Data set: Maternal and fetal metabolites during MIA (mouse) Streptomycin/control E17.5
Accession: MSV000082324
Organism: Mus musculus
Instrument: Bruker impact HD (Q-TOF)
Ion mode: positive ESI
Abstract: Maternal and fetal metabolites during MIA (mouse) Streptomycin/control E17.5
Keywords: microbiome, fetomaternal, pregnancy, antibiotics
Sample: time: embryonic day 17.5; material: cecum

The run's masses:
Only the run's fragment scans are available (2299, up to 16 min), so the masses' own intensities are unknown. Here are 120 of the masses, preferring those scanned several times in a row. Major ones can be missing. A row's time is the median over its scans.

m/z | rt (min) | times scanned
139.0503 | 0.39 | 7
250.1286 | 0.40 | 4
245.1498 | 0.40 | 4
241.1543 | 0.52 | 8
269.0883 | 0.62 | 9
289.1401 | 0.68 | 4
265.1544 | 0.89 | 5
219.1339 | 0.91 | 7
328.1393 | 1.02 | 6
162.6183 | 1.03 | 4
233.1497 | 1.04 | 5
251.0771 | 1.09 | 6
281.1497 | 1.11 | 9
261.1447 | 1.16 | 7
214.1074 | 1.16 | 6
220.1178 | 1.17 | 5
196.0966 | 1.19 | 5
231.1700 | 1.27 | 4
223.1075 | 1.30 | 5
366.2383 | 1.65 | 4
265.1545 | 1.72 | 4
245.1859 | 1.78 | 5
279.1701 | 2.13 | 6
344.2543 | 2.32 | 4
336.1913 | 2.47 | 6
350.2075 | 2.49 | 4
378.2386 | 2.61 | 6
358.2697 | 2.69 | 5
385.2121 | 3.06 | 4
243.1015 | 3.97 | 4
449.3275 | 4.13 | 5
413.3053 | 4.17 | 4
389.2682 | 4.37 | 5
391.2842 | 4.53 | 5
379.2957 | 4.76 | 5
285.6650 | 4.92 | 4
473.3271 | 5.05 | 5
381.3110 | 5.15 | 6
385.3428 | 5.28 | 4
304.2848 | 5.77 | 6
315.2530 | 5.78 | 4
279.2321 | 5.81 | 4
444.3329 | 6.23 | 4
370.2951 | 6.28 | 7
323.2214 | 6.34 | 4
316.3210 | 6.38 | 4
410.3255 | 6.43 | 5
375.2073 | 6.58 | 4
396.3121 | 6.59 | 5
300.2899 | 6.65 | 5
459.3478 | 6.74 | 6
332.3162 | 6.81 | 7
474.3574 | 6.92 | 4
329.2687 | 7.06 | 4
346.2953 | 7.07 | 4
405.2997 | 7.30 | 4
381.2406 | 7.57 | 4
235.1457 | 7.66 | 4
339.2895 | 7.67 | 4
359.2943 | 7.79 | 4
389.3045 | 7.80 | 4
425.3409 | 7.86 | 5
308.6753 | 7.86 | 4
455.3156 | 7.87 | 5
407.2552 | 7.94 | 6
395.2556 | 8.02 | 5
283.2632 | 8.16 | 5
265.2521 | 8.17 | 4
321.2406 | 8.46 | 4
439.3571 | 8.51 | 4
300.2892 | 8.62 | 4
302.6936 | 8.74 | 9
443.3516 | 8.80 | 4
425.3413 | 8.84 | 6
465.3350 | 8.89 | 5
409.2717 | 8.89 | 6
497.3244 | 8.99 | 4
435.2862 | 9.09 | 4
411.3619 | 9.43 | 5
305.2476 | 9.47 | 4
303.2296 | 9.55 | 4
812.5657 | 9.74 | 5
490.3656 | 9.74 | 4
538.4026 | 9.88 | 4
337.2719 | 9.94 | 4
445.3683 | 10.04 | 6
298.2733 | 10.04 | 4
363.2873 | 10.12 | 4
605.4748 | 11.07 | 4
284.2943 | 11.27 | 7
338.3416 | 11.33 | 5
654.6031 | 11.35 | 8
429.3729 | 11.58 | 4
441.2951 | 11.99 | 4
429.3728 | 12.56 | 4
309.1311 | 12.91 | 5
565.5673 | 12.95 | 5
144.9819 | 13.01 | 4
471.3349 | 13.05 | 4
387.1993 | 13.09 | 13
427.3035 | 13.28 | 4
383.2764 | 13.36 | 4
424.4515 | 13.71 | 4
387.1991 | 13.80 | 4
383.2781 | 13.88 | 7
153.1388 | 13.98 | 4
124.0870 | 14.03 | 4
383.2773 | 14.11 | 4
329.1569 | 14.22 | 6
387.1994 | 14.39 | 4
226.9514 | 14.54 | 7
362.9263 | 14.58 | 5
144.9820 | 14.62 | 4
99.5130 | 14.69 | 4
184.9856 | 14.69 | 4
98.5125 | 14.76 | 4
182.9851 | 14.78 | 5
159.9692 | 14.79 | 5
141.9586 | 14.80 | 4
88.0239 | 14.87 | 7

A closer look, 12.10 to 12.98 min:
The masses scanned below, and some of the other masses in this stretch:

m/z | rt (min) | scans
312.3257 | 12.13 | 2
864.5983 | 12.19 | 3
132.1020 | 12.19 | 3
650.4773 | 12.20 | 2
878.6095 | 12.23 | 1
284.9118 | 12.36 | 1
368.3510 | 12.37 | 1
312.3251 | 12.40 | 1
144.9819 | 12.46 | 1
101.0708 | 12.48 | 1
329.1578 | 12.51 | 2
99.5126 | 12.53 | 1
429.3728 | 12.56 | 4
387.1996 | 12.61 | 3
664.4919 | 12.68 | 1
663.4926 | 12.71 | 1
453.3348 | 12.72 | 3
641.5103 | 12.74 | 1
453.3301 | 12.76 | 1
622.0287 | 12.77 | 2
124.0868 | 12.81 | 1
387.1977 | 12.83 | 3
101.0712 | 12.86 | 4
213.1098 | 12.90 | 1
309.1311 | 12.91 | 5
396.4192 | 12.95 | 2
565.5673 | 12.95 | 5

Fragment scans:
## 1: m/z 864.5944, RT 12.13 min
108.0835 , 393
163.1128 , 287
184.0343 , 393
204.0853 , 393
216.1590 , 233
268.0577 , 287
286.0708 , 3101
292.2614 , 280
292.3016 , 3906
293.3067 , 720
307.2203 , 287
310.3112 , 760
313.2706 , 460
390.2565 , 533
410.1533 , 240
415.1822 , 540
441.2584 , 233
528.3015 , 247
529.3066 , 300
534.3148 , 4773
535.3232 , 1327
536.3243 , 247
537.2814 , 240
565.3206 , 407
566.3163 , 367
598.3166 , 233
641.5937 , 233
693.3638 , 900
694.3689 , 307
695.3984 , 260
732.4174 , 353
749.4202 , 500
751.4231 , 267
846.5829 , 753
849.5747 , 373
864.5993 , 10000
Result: Ion formula probably C45H87NO12P+. A better scan would help confirm this.
Peak formulas, by exact mass: 864.5993: precursor; 846.5829: C45H85NO11P+ (H2O lost); 537.2814: C25H46O10P+; 535.3232: C23H52O11P+; 310.3112: C20H40NO+; 292.3016: C20H38N+; 292.2614: C19H34NO+; 268.0577: C8H15NO7P+; 216.1590: C11H22NO3+; 204.0853: C8H14NO5+; 163.1128: C11H15O+

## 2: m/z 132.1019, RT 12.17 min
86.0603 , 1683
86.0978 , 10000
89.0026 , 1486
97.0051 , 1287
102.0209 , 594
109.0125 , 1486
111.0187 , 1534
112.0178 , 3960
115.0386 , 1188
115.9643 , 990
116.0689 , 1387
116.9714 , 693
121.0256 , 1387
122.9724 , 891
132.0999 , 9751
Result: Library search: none. Formula: undetermined. Losses from the precursor: C2H6O to 86.0603. Fragments with one fitting formula: 86.0978 C5H12N+, 86.0603 C4H8NO+.

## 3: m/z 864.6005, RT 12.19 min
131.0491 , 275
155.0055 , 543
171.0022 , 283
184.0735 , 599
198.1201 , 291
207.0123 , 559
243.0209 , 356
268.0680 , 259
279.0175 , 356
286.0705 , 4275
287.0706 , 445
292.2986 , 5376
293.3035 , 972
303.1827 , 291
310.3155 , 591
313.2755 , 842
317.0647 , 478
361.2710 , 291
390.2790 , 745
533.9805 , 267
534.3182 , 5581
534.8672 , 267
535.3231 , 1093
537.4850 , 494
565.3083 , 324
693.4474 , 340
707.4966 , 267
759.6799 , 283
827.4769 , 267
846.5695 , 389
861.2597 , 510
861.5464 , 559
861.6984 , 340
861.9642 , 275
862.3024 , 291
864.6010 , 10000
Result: Ion formula probably C45H87NO12P+. A better scan would help confirm this.
Peak formulas, by exact mass: 864.6010: precursor; 537.4850: C34H65O4+; 534.3182: C26H49NO8P+; 361.2710: C23H37O3+; 313.2755: C19H37O3+; 292.2986: C20H38N+; 287.0706: C19H11O3+; 268.0680: C8H14NO9+; 243.0209: C13H8O3P+; 207.0123: C6H7O8+; 184.0735: C5H15NO4P+; 131.0491: C9H7O+

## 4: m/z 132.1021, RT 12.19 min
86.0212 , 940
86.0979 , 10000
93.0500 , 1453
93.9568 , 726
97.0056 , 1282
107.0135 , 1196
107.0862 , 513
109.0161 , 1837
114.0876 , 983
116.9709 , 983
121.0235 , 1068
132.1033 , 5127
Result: Composition C6H14NO2+; not identified further.

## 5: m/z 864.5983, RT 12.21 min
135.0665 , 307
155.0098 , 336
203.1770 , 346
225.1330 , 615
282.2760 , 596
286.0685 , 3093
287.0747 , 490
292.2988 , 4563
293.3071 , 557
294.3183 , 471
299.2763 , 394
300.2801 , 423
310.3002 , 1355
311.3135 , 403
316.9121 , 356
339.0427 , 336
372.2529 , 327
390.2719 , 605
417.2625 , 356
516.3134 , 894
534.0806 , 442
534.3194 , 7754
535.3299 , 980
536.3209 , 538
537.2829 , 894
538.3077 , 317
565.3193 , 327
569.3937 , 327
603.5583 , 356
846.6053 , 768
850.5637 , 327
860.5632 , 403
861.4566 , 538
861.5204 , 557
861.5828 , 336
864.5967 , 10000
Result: Ion formula probably C45H87NO12P+.
Peak formulas, by exact mass: 864.5967: precursor; 537.2829: C25H46O10P+; 534.3194: C26H49NO8P+; 292.2988: C20H38N+; 286.0685: C8H17NO8P+; 225.1330: C9H21O6+; 155.0098: C3H8O5P+

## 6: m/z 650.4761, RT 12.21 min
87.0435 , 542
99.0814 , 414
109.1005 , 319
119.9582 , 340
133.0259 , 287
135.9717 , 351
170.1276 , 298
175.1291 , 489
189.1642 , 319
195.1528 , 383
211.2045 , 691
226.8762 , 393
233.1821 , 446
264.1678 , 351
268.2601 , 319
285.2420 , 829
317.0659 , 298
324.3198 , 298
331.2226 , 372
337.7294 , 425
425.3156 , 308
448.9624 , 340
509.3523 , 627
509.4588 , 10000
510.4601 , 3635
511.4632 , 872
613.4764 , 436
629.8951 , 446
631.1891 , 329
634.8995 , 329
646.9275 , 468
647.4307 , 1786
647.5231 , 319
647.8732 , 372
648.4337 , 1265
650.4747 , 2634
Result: Lipid: PE 29:0 (C34H68NO8P, [M+H]+).
Peak formulas, by exact mass: 650.4747: precursor; 509.4588: C32H61O4+; 285.2420: C17H33O3+; 211.2045: C14H27O+; 99.0814: C6H11O+; 87.0435: C4H7O2+

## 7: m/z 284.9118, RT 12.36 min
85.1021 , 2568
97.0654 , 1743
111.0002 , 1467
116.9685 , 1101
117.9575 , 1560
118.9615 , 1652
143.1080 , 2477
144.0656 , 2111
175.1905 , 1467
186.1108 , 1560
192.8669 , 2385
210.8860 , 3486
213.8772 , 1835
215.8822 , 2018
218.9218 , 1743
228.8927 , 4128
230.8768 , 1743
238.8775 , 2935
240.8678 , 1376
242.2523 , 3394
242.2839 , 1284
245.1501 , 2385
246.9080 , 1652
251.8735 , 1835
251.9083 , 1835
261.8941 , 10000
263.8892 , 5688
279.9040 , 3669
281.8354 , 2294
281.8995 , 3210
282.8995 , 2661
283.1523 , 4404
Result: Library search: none. Formula: undetermined.

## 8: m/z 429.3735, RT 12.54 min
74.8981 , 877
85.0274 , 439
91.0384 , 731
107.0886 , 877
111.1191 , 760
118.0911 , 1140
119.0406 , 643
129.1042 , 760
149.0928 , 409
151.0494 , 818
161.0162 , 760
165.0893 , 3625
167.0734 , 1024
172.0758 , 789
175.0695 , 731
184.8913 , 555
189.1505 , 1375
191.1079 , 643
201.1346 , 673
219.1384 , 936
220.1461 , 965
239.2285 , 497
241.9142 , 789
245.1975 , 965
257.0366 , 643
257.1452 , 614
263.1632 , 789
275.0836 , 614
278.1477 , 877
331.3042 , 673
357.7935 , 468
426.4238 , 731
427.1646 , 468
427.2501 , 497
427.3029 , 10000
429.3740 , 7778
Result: Ion formula probably C29H49O2+. Much of the strong signal is not assigned to this ion.

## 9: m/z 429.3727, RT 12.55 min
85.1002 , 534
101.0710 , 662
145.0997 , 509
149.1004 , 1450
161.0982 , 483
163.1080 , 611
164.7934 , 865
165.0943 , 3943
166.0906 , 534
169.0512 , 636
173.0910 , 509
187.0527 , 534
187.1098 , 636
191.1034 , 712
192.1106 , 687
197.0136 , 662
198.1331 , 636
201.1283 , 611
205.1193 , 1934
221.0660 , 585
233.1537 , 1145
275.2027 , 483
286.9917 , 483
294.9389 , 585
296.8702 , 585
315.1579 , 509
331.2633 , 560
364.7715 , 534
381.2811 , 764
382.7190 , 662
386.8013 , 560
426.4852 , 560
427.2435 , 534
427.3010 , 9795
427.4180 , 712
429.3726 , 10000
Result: Ion formula probably C29H49O2+.

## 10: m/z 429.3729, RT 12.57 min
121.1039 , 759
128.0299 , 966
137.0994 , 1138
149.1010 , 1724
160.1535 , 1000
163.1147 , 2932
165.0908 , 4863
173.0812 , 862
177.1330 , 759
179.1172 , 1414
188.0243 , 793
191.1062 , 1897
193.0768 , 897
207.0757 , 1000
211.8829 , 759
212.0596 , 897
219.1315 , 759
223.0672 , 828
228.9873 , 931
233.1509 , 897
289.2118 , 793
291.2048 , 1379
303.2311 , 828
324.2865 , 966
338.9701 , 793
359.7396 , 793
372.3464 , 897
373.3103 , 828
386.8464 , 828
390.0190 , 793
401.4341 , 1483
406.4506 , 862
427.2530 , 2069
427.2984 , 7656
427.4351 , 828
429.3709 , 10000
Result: Ion formula probably C29H49O2+.

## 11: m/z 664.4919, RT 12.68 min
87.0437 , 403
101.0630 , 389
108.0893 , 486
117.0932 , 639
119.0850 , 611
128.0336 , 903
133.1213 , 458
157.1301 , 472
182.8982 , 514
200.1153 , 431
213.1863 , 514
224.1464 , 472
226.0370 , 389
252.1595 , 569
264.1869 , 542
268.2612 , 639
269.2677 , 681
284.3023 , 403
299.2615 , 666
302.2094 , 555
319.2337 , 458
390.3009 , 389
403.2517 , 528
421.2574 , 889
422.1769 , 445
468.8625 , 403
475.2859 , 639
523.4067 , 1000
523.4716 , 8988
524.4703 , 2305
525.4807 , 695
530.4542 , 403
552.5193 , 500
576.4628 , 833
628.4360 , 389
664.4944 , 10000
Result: PE 30:0, C35H70NO8P, [M+H]+; phosphatidylethanolamine by its class-specific fragments. Sum composition; the individual chains are not resolved.
Peak formulas, by exact mass: 664.4944: precursor; 576.4628: C35H62NO5+; 524.4703: C32H62NO4+; 523.4716: C33H63O4+; 252.1595: C14H22NO3+; 213.1863: C13H25O2+; 133.1213: C7H17O2+; 128.0336: C5H6NO3+; 119.0850: C9H11+; 87.0437: C4H7O2+

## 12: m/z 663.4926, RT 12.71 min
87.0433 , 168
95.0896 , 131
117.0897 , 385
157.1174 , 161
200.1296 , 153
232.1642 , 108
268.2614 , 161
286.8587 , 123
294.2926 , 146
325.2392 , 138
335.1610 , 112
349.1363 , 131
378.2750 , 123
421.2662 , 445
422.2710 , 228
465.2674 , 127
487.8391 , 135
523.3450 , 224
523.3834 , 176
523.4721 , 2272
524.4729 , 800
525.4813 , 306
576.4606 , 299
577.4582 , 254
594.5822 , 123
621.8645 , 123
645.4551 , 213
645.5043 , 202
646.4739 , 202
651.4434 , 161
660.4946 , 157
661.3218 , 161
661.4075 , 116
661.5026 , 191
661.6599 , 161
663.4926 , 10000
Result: [M+Na]+ of C36H68N2O7; a weak lead is CCCCCCCCCCCCCCCCCC(=O)OC(CCCCCC)CCCCCC(=O)NCC(=O)NC(CO)C(=O)O or something close to it. Class: Carboxylic acids and derivatives. Another ion of the same compound would help confirm this.
Peak formulas, by exact mass: 663.4926: precursor; 525.4813: C35H61N2O+; 421.2662: C21H38N2NaO5+; 325.2392: C19H33O4+; 268.2614: C17H34NO+; 200.1296: C10H18NO3+; 87.0433: C4H7O2+

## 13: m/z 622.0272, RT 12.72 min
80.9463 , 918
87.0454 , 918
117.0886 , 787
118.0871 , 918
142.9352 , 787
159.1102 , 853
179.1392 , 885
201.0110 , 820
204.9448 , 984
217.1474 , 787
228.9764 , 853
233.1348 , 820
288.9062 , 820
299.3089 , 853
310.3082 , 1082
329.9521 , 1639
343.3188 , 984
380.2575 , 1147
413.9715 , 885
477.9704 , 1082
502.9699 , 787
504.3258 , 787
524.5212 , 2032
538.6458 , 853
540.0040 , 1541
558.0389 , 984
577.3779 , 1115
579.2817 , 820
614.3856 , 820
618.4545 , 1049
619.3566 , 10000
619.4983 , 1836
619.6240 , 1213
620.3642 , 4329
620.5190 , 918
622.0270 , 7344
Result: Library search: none. Formula: undetermined. Fragments with one fitting formula: 118.0871 C5H12NO2+, 87.0454 C4H7O2+.

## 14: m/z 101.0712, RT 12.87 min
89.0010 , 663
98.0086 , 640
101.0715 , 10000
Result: Ion formula probably C4H9N2O+. A better scan would help confirm this.

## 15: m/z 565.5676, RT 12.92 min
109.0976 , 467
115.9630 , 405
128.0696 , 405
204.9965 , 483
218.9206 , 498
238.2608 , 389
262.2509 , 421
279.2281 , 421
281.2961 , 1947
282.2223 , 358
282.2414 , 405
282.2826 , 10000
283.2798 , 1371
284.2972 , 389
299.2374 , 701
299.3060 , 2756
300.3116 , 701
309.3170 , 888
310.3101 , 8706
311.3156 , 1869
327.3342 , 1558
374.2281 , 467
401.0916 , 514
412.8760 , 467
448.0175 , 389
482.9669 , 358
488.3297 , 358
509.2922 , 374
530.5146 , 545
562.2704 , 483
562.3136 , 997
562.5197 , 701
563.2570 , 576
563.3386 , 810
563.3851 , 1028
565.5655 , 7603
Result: Ion formula probably C36H73N2O2+. A better scan would help confirm this.

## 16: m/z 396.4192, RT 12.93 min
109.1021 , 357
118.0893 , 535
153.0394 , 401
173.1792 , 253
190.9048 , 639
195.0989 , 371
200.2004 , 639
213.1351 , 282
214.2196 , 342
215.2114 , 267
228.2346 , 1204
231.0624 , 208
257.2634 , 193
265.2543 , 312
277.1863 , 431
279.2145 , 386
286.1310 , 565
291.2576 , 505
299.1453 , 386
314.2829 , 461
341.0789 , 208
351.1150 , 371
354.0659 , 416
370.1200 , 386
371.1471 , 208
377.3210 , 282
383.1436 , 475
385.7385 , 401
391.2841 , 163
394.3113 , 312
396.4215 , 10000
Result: Ion formula probably C26H54NO+.

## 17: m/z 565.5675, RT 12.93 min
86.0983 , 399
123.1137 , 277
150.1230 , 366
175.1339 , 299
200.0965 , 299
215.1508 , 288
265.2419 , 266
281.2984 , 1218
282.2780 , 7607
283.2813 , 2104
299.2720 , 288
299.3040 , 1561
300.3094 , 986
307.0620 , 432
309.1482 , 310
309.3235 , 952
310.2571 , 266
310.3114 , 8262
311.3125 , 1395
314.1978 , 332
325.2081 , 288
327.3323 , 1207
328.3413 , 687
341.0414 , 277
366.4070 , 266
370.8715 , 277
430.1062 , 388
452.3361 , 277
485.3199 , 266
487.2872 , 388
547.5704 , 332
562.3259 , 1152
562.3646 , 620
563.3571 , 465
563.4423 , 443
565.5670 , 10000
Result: [M+H]+ of C36H72N2O2; a weak lead is N-[2-(hexadecanoylamino)ethyl]octadecanamide, CCCCCCCCCCCCCCCCCC(=O)NCCNC(=O)CCCCCCCCCCCCCCC or something close to it. A better scan would help confirm this.
Peak formulas, by exact mass: 565.5670: precursor; 310.3114: C20H40NO+; 299.3040: C18H39N2O+; 282.2780: C18H36NO+

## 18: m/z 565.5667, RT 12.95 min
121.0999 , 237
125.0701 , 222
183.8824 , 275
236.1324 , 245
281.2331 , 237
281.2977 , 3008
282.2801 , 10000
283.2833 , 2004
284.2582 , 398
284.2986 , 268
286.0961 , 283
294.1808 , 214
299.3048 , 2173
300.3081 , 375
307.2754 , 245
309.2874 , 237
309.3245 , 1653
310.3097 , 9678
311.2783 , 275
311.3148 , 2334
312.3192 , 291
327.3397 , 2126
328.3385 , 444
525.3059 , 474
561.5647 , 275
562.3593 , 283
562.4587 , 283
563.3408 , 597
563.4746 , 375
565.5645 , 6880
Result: C36H73N2O2+; most likely C36H72N2O2 as [M+H]+. No structure assigned. A better scan would help confirm this.
Possible structures for C36H72N2O2 [M+H]+ (probability): 0.15 N-[2-(hexadecanoylamino)ethyl]octadecanamide, CCCCCCCCCCCCCCCCCC(=O)NCCNC(=O)CCCCCCCCCCCCCCC; 0.10 N-[4-(hexadecanoylamino)butyl]hexadecanamide, CCCCCCCCCCCCCCCC(=O)NCCCCNC(=O)CCCCCCCCCCCCCCC; 0.75 something else
Peak formulas, by exact mass: 565.5645: precursor; 327.3397: C20H43N2O+; 310.3097: C20H40NO+; 309.3245: C20H41N2+; 299.3048: C18H39N2O+; 282.2801: C18H36NO+

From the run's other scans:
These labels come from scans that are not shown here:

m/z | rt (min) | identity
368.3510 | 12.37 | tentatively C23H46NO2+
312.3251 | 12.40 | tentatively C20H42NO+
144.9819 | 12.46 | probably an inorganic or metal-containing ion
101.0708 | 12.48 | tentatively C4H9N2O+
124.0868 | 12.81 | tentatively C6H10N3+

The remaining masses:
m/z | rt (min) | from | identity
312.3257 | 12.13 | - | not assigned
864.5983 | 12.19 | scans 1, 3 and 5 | tentatively C45H87NO12P+
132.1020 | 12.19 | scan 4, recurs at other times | probably C6H14NO2+ (perhaps background, or a peak's tail)
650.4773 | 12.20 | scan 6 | PE 29:0, C34H68NO8P [M+H]+
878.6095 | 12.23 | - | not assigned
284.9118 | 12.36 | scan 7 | not assigned
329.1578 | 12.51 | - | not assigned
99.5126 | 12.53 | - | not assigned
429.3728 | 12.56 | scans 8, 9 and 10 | tentatively C29H49O2+ (the spectrum may be mixed)
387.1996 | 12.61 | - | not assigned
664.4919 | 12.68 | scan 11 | PE 30:0, C35H70NO8P [M+H]+
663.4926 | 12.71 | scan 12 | tentatively CCCCCCCCCCCCCCCCCC(=O)OC(CCCCCC)CCCCCC(=O)NCC(=O)NC(CO)C(=O)O or an isomer, C36H68N2O7 [M+Na]+
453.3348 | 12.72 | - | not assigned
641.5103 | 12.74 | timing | probably [M+H]+ of the molecule that gives 663.4926 (C36H68N2O7)
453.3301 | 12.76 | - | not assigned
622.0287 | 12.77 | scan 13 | not assigned
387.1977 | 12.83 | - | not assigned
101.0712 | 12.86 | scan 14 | tentatively C4H9N2O+
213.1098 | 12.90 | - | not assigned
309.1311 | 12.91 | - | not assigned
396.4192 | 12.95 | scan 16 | tentatively C26H54NO+
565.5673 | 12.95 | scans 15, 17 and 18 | tentatively N-[2-(hexadecanoylamino)ethyl]octadecanamide or an isomer, C36H72N2O2 [M+H]+, usually a lab contaminant

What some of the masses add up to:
- At 12.71 min, 2 masses probably come from one molecule, tentatively CCCCCCCCCCCCCCCCCC(=O)OC(CCCCCC)CCCCCC(=O)NCC(=O)NC(CO)C(=O)O or an isomer (C36H68N2O7): 663.4926 [M+Na]+ and 641.5103 [M+H]+.